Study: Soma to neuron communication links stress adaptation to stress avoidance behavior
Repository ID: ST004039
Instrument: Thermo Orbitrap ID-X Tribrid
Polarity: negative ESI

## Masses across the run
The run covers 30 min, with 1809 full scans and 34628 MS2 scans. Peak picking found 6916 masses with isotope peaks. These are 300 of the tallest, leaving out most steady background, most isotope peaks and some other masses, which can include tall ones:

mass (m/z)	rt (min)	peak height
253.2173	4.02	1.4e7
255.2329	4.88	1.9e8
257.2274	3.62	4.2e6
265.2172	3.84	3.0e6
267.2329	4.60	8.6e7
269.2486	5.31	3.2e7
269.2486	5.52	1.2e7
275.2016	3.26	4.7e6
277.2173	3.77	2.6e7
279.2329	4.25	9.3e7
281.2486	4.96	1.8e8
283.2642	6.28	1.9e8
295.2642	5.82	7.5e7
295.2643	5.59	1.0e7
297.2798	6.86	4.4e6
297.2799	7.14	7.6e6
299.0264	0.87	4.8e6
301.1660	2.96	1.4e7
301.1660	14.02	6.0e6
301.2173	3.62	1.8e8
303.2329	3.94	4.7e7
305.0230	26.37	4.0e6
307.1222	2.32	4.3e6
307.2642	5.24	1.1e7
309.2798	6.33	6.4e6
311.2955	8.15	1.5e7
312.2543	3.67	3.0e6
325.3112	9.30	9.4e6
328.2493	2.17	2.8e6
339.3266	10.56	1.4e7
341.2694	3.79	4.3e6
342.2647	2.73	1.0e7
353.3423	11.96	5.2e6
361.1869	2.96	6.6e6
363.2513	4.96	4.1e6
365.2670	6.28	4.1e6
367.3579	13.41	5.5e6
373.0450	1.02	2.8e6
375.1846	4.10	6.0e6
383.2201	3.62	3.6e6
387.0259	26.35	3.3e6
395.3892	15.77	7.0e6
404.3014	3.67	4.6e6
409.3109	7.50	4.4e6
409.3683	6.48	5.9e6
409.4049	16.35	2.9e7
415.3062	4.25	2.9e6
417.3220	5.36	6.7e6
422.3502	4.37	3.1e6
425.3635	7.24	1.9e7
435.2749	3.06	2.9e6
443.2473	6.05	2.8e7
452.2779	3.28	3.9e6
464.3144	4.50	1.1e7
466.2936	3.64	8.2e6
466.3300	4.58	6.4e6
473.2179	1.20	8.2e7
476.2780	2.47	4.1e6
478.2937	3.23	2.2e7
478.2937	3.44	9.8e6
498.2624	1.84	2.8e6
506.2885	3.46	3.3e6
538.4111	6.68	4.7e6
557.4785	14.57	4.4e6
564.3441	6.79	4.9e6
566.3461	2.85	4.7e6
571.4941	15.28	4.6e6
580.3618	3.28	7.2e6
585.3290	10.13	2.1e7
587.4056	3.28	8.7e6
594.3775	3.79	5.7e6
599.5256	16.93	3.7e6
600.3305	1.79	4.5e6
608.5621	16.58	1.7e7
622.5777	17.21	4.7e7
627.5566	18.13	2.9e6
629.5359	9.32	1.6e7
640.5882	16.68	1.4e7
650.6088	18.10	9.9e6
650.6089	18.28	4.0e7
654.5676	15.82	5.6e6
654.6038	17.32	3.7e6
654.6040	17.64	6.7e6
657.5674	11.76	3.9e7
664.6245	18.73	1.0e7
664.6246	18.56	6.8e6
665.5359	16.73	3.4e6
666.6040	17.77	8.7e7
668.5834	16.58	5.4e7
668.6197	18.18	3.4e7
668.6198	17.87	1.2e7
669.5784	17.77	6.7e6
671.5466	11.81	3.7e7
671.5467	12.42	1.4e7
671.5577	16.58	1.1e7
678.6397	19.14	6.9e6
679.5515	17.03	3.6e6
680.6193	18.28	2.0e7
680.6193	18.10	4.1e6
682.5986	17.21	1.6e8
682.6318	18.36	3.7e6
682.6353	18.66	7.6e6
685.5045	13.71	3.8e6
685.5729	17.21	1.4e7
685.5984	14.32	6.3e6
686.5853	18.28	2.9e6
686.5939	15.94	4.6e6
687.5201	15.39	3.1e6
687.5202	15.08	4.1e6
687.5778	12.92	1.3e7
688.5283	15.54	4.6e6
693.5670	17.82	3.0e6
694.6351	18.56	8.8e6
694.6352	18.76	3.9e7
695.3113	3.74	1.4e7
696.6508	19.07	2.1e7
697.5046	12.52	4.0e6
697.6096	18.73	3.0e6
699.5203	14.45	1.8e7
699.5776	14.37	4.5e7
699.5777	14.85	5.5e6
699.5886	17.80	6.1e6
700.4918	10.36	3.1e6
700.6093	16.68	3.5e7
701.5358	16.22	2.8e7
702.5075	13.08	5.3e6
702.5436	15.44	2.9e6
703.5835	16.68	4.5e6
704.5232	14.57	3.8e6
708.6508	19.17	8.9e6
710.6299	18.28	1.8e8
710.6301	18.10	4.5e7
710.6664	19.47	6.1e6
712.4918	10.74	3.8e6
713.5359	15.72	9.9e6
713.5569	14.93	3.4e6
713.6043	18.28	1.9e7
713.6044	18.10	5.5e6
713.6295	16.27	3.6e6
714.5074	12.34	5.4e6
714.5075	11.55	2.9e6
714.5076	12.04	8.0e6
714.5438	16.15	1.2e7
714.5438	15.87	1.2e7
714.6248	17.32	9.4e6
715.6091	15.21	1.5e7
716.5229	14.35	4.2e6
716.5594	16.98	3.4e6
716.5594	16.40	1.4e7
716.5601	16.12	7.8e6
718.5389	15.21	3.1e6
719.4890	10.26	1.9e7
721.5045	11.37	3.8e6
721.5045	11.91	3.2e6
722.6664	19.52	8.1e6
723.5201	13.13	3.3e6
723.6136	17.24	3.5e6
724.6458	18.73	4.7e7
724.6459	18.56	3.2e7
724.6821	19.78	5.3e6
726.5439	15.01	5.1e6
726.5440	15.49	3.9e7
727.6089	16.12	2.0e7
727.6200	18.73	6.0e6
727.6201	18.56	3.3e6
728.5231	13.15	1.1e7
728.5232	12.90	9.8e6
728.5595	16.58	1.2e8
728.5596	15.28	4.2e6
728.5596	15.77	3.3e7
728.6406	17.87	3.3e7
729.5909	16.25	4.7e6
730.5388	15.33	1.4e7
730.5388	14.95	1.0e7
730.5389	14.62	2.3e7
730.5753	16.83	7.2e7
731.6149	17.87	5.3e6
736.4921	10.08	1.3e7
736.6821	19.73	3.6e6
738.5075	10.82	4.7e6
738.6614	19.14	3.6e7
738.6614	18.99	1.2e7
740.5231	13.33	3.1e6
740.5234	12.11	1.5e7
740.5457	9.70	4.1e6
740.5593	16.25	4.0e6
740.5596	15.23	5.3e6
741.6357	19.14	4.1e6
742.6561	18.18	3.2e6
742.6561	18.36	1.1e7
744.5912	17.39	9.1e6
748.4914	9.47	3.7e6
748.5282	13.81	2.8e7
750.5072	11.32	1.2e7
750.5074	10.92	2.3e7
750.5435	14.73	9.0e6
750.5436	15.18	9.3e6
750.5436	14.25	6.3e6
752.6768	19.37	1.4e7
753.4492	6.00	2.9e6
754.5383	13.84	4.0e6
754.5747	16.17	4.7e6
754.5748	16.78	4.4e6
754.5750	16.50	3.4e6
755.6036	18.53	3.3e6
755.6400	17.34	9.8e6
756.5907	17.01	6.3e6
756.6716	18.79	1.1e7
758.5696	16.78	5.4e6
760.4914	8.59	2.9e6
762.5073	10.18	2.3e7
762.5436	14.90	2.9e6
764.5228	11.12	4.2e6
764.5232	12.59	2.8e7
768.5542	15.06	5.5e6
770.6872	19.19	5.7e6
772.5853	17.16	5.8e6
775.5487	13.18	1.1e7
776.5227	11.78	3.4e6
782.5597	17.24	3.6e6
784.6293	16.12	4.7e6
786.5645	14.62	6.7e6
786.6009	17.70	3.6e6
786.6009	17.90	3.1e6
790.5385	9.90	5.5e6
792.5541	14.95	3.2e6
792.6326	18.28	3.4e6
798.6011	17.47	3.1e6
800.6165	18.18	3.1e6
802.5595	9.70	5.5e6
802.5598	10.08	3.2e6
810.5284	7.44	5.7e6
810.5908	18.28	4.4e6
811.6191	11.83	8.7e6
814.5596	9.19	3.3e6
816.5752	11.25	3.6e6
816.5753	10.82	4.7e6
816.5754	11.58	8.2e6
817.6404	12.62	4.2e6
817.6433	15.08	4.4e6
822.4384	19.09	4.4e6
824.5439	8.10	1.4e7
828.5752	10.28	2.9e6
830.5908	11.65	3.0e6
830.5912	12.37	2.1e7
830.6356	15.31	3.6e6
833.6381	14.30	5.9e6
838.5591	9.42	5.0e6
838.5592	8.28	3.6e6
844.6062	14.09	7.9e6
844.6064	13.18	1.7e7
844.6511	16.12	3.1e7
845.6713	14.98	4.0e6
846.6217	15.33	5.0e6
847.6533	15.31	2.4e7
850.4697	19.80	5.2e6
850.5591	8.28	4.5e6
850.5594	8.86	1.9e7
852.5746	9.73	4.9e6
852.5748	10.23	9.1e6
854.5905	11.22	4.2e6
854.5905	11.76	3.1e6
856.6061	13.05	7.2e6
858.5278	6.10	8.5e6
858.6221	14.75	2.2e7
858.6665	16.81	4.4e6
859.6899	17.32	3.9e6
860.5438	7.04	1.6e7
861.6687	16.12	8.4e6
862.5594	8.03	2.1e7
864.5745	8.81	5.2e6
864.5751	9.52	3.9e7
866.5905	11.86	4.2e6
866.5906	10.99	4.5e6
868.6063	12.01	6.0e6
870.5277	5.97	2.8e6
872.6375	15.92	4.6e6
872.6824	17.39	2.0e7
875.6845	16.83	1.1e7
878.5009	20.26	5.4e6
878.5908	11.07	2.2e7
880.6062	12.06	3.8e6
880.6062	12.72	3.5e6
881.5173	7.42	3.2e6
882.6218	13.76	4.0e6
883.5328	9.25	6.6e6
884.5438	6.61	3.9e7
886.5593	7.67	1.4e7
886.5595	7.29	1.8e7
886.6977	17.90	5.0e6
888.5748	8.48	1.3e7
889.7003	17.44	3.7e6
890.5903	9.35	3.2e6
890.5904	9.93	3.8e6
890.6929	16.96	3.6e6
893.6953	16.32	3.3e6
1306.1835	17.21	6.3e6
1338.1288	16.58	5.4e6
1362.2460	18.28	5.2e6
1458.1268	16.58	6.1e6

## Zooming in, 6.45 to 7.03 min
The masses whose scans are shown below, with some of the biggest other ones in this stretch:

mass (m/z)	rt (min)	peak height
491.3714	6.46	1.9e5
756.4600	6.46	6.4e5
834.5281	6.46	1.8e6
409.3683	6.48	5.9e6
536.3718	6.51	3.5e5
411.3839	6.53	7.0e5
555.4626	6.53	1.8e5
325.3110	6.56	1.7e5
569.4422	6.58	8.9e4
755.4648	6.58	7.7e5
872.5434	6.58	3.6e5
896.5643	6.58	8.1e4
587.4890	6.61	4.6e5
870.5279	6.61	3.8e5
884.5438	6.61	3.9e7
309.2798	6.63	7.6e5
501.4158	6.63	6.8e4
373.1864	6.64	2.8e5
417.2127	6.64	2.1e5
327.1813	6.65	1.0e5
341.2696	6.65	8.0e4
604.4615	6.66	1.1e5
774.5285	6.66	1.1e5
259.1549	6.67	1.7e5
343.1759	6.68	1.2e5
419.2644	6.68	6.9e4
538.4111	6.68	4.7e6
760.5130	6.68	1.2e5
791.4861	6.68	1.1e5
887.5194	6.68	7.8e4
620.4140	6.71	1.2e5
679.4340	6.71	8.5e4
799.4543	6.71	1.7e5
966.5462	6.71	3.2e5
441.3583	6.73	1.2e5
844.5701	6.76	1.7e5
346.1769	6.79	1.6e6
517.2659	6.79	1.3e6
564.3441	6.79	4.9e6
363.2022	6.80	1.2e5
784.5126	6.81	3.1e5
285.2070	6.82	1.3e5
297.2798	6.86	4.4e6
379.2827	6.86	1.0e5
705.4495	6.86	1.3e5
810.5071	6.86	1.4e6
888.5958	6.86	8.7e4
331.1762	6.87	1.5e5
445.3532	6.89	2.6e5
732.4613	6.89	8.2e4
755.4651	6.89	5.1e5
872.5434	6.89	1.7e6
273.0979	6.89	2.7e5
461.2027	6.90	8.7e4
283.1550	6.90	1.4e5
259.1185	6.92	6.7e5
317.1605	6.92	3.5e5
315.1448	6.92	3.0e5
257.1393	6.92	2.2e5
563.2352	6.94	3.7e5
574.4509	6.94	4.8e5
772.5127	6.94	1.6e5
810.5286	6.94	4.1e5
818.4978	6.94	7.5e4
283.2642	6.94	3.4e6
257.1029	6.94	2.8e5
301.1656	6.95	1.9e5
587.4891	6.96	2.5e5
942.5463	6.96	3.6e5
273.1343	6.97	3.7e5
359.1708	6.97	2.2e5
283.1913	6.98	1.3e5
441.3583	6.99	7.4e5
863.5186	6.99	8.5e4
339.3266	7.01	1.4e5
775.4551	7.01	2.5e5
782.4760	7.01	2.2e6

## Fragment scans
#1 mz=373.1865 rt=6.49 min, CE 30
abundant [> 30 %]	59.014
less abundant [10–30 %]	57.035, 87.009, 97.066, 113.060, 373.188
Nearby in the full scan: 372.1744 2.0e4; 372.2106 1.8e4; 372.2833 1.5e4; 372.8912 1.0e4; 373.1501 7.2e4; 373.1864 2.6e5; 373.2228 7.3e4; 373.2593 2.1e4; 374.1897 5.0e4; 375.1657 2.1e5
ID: Composition C18H29O8-; not identified further. (p = 0.98)

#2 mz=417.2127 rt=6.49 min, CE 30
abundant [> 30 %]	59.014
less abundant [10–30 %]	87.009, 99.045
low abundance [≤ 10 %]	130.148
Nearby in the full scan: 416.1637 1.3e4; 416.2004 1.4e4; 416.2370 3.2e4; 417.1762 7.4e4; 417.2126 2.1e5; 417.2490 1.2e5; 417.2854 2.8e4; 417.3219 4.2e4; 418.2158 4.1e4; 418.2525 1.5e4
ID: Fragments: 99.045 C5H7O2-, 87.009 C3H3O3-, 59.014 C2H3O2-. Composition C20H33O9-; not identified further. (p = 0.92)

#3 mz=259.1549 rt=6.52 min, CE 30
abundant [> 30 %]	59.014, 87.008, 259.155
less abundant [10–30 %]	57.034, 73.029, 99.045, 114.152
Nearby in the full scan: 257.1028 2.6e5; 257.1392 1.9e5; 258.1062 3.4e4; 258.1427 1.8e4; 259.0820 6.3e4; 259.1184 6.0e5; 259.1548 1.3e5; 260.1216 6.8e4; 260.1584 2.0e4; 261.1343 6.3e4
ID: Assigned ions: 87.008 C3H3O3-, 59.014 C2H3O2-. Composition C13H23O5-; not identified further. (p = 1.00)

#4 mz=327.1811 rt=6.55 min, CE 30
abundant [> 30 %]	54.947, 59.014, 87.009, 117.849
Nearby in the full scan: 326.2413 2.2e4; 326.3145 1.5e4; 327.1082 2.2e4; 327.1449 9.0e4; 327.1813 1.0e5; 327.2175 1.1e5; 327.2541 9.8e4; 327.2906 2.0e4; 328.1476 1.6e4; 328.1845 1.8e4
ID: Composition C17H27O6-; not identified further. (p = 0.98)

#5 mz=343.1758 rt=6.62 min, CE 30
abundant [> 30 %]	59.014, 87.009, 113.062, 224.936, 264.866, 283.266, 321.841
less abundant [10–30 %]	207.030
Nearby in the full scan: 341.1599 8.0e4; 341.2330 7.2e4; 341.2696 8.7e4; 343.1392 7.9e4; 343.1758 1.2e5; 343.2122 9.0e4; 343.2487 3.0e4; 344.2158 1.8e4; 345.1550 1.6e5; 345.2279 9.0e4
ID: Tentative composition C17H27O7-. (p = 0.80) The spectrum may be mixed.

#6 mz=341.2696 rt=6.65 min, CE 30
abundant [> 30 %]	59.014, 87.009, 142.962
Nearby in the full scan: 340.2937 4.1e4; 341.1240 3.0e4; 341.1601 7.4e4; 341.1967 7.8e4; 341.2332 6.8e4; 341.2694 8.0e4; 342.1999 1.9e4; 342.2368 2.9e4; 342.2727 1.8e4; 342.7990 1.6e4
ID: Composition C20H37O4-; not identified further. (p = 0.90)

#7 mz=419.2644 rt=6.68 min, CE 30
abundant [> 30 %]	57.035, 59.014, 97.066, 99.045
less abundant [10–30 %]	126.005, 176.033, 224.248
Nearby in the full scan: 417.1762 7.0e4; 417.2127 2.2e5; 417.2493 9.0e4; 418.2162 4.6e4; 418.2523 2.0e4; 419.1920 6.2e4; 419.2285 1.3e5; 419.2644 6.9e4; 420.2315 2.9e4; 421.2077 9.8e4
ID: Ranked ion formulas (unconfirmed): C21H39O8- 0.80. Assuming C21H39O8-: fragments: 97.066 C6H9O-, 59.014 C2H3O2-. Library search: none. The spectrum may be mixed.

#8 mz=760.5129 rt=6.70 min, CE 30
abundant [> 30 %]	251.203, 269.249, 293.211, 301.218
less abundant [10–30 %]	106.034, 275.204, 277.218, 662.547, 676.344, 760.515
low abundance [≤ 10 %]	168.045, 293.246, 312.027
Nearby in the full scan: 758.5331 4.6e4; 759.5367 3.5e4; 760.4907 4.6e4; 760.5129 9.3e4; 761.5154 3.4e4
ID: Tentative composition C40H75NO10P-.

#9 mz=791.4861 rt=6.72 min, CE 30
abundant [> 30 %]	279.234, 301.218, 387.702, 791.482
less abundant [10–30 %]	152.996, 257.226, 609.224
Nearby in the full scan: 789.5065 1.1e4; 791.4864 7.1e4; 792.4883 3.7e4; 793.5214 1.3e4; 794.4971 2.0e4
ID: Peaks explained: 301.218 C20H29O2-, 152.996 C3H6O5P-. Level 3: PG 18:2_20:5 | C44H73O10P | [M-H]-.

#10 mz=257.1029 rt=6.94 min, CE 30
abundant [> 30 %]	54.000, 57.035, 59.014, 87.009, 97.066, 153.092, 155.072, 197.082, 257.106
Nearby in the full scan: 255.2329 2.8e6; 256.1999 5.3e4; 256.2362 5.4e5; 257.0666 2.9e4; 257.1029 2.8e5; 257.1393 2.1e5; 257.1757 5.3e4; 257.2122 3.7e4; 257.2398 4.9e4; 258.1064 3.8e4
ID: Composition C12H17O6-; not identified further. (p = 0.99)

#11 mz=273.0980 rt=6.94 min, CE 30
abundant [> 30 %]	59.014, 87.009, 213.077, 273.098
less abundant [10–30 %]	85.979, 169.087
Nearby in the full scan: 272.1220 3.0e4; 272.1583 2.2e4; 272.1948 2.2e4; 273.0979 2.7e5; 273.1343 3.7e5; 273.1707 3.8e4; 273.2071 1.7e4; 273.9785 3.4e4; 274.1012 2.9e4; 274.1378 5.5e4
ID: Assigned product ions: 213.077 C10H13O5-, 59.014 C2H3O2-. Composition C12H17O7-; not identified further. (p = 0.99)

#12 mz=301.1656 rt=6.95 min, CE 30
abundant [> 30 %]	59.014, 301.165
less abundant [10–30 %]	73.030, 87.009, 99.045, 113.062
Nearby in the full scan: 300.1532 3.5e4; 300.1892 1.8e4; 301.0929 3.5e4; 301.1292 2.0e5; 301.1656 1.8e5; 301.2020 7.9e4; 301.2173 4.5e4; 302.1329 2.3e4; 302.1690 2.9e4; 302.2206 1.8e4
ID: Assigned ions: 113.062 C6H9O2-, 99.045 C5H7O2-, 87.009 C3H3O3-, 59.014 C2H3O2-. Composition C15H25O6-; not identified further. (p = 1.00)

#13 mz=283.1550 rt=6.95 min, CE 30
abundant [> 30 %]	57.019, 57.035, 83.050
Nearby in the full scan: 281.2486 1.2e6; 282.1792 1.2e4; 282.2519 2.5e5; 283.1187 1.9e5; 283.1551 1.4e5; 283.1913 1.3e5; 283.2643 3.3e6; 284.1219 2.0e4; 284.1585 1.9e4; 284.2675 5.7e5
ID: Composition C15H23O5-; not identified further. (p = 0.94)

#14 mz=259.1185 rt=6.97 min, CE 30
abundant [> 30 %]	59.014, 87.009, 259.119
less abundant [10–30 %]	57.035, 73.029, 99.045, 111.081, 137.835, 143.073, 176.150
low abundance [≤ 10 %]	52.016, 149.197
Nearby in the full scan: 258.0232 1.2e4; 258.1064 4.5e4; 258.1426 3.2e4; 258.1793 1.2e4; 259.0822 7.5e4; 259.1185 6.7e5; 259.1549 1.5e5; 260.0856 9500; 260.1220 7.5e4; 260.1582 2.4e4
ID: Composition C12H19O6-; not identified further. (p = 1.00)

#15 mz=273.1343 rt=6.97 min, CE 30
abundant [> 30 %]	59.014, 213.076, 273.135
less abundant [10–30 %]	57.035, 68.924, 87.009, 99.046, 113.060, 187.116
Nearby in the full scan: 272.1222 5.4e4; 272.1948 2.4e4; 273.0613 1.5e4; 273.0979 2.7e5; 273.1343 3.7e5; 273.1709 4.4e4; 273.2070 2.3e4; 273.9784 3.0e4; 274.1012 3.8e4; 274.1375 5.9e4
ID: Composition C13H21O6-; not identified further. (p = 1.00)

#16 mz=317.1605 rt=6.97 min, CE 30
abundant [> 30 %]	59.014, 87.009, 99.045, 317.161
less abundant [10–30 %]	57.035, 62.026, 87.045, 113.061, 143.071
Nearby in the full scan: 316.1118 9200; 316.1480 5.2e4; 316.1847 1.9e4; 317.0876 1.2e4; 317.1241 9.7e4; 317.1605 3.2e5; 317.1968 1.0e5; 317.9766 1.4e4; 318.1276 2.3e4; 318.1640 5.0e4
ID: Composition C15H25O7-; not identified further. (p = 0.92)

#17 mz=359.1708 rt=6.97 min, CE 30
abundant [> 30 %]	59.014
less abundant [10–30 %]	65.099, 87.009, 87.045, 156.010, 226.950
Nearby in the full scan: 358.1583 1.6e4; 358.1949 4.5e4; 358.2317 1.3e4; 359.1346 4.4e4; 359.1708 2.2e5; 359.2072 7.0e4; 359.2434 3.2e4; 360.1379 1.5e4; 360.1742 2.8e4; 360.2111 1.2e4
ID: Composition C17H27O8-; not identified further. (p = 0.97)

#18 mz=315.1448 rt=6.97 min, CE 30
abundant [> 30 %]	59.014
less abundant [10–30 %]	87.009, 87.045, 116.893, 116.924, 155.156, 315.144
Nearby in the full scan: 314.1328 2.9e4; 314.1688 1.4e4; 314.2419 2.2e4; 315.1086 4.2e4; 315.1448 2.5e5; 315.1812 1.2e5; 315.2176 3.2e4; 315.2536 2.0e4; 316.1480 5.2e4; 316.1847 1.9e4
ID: Composition C15H23O7-; not identified further. (p = 0.95)

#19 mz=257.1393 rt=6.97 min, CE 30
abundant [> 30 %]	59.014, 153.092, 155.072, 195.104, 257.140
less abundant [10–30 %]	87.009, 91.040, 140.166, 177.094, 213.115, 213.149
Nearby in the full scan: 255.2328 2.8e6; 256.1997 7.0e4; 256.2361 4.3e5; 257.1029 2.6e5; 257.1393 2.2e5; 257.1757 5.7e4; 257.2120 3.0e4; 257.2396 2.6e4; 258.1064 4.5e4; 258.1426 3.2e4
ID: Fragments: 153.092 C9H13O2-, 59.014 C2H3O2-. Composition C13H21O5-; not identified further. (p = 0.95)

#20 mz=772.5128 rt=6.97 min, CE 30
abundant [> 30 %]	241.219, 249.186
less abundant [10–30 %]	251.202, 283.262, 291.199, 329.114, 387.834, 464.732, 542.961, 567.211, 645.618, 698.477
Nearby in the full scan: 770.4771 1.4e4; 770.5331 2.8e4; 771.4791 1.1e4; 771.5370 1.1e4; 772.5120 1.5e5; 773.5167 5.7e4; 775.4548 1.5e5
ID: Peaks explained: 251.202 C16H27O2-, 249.186 C16H25O2-. PC 15:0_16:3, C39H72NO8P, [M+CH3COO]-; phosphatidylcholine by its class-specific fragments.

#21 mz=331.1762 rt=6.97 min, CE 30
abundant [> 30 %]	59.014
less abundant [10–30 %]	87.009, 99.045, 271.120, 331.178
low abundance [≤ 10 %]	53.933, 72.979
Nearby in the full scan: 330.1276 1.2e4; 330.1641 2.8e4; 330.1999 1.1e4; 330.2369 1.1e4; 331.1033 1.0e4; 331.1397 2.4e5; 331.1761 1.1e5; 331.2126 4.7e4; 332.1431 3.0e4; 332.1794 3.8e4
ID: Composition C16H27O7-; not identified further. (p = 0.98)

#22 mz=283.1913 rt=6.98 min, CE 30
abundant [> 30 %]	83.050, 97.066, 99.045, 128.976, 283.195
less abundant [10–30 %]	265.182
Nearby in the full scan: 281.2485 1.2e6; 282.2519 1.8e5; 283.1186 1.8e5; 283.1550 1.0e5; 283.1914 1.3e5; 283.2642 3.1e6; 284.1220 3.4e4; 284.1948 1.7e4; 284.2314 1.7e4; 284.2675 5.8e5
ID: Composition C16H27O4-; not identified further. (p = 0.99)

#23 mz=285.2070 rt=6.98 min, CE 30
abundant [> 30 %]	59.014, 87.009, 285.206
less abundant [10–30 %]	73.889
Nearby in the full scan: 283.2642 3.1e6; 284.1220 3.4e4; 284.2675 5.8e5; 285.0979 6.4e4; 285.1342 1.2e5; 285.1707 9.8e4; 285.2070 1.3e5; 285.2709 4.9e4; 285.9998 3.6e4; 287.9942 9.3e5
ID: Composition C16H29O4-; not identified further. (p = 0.97)

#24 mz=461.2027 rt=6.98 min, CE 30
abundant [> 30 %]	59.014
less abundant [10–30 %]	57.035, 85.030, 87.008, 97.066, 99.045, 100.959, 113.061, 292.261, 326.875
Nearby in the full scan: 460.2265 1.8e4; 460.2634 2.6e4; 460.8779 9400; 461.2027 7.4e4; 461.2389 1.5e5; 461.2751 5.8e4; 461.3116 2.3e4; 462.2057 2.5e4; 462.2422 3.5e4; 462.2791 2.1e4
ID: Composition C21H33O11-; not identified further. (p = 0.99)

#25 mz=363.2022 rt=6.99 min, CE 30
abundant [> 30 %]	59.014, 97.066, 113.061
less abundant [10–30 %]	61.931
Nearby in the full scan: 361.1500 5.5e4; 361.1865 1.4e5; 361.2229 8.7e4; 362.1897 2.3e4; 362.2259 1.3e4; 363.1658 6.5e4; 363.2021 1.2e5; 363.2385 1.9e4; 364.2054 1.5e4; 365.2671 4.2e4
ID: Composition C17H31O8-; not identified further. (p = 0.97)

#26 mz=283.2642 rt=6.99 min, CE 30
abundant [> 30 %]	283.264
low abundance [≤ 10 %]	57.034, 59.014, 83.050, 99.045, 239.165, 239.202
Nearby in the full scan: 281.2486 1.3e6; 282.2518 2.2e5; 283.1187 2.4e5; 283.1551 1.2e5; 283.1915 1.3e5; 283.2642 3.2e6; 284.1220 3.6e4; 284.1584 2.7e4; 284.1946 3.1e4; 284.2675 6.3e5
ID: Composition C18H35O2-; not identified further. (p = 1.00) Class: Fatty Acyls. Possibly formed in the source.

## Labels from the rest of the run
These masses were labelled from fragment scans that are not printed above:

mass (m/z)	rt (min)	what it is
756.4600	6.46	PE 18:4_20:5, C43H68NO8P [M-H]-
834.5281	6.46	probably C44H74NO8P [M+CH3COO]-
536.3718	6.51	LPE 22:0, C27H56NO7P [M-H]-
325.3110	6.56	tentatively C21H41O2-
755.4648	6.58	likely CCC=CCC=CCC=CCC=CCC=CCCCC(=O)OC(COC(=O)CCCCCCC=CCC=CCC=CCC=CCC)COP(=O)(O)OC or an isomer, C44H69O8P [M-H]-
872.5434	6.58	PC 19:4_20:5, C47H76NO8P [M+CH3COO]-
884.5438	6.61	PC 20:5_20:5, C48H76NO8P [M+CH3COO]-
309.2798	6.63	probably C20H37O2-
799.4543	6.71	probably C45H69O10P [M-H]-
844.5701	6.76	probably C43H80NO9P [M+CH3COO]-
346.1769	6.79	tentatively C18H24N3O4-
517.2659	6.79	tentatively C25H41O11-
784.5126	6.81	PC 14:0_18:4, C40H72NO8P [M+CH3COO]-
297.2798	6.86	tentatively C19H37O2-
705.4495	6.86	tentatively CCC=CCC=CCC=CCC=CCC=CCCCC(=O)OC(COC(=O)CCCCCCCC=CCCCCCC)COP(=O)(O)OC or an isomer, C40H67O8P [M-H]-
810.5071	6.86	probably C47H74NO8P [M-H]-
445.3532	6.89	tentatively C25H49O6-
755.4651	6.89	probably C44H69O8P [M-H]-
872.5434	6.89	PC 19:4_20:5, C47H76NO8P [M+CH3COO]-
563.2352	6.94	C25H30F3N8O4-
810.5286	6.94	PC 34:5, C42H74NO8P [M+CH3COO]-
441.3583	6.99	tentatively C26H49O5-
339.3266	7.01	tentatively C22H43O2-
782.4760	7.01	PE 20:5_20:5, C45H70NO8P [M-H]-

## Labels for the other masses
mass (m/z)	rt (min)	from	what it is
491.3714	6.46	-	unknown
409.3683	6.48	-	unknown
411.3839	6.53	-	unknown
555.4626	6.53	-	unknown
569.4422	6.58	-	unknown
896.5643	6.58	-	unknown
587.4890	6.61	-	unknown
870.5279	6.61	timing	probably [M+HCOO]- of the molecule that gives 884.5438 (PC 20:5_20:5)
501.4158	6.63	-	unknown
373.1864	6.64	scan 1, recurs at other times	C18H29O8- (perhaps background, or a peak's tail)
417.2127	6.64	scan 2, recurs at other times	C20H33O9- (perhaps background, or a peak's tail)
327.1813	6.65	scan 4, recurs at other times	C17H27O6- (perhaps background, or a peak's tail)
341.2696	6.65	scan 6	C20H37O4-
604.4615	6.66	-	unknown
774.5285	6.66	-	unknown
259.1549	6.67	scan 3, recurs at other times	C13H23O5- (perhaps background, or a peak's tail)
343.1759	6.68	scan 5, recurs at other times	tentatively C17H27O7- (the spectrum may be mixed) (perhaps background, or a peak's tail)
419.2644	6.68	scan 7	unknown
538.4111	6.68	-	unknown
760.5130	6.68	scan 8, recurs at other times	tentatively C40H75NO10P- (perhaps background, or a peak's tail)
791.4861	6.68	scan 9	PG 18:2_20:5 or its isomer BMP, C44H73O10P [M-H]-
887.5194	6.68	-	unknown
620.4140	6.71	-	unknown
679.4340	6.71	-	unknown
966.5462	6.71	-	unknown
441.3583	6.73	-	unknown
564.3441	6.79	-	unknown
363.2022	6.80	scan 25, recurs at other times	C17H31O8- (perhaps background, or a peak's tail)
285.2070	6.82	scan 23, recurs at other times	C16H29O4- (perhaps background, or a peak's tail)
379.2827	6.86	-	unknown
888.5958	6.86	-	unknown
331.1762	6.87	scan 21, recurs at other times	C16H27O7- (perhaps background, or a peak's tail)
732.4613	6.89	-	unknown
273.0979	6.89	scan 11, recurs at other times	C12H17O7- (perhaps background, or a peak's tail)
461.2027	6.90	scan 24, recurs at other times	C21H33O11- (perhaps background, or a peak's tail)
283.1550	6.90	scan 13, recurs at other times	C15H23O5- (perhaps background, or a peak's tail)
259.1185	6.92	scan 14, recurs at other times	C12H19O6- (perhaps background, or a peak's tail)
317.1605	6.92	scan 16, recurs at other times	C15H25O7- (perhaps background, or a peak's tail)
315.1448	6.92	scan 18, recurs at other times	C15H23O7- (perhaps background, or a peak's tail)
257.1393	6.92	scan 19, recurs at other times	C13H21O5- (perhaps background, or a peak's tail)
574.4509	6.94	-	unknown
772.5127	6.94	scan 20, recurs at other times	PC 15:0_16:3, C39H72NO8P [M+CH3COO]- (perhaps background, or a peak's tail)
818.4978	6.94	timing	probably [M-H+HCOONa]- of the molecule that gives 810.5286 (PC 34:5)
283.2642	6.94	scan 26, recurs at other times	C18H35O2- (perhaps background, or a peak's tail)
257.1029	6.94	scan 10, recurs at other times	C12H17O6- (perhaps background, or a peak's tail)
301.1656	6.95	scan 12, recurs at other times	C15H25O6- (perhaps background, or a peak's tail)
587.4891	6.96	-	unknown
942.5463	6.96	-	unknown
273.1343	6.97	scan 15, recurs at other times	C13H21O6- (perhaps background, or a peak's tail)
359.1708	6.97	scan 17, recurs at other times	C17H27O8- (perhaps background, or a peak's tail)
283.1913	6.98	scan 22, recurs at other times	C16H27O4- (perhaps background, or a peak's tail)
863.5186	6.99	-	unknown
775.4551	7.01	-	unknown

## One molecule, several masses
- At 6.61 min, 2 masses probably come from one molecule, PC 20:5_20:5 (C48H76NO8P): 884.5438 [M+CH3COO]- and 870.5279 [M+HCOO]-.
- At 6.94 min, 2 masses probably come from one molecule, PC 34:5 (C42H74NO8P): 810.5286 [M+CH3COO]- and 818.4978 [M-H+HCOONa]-.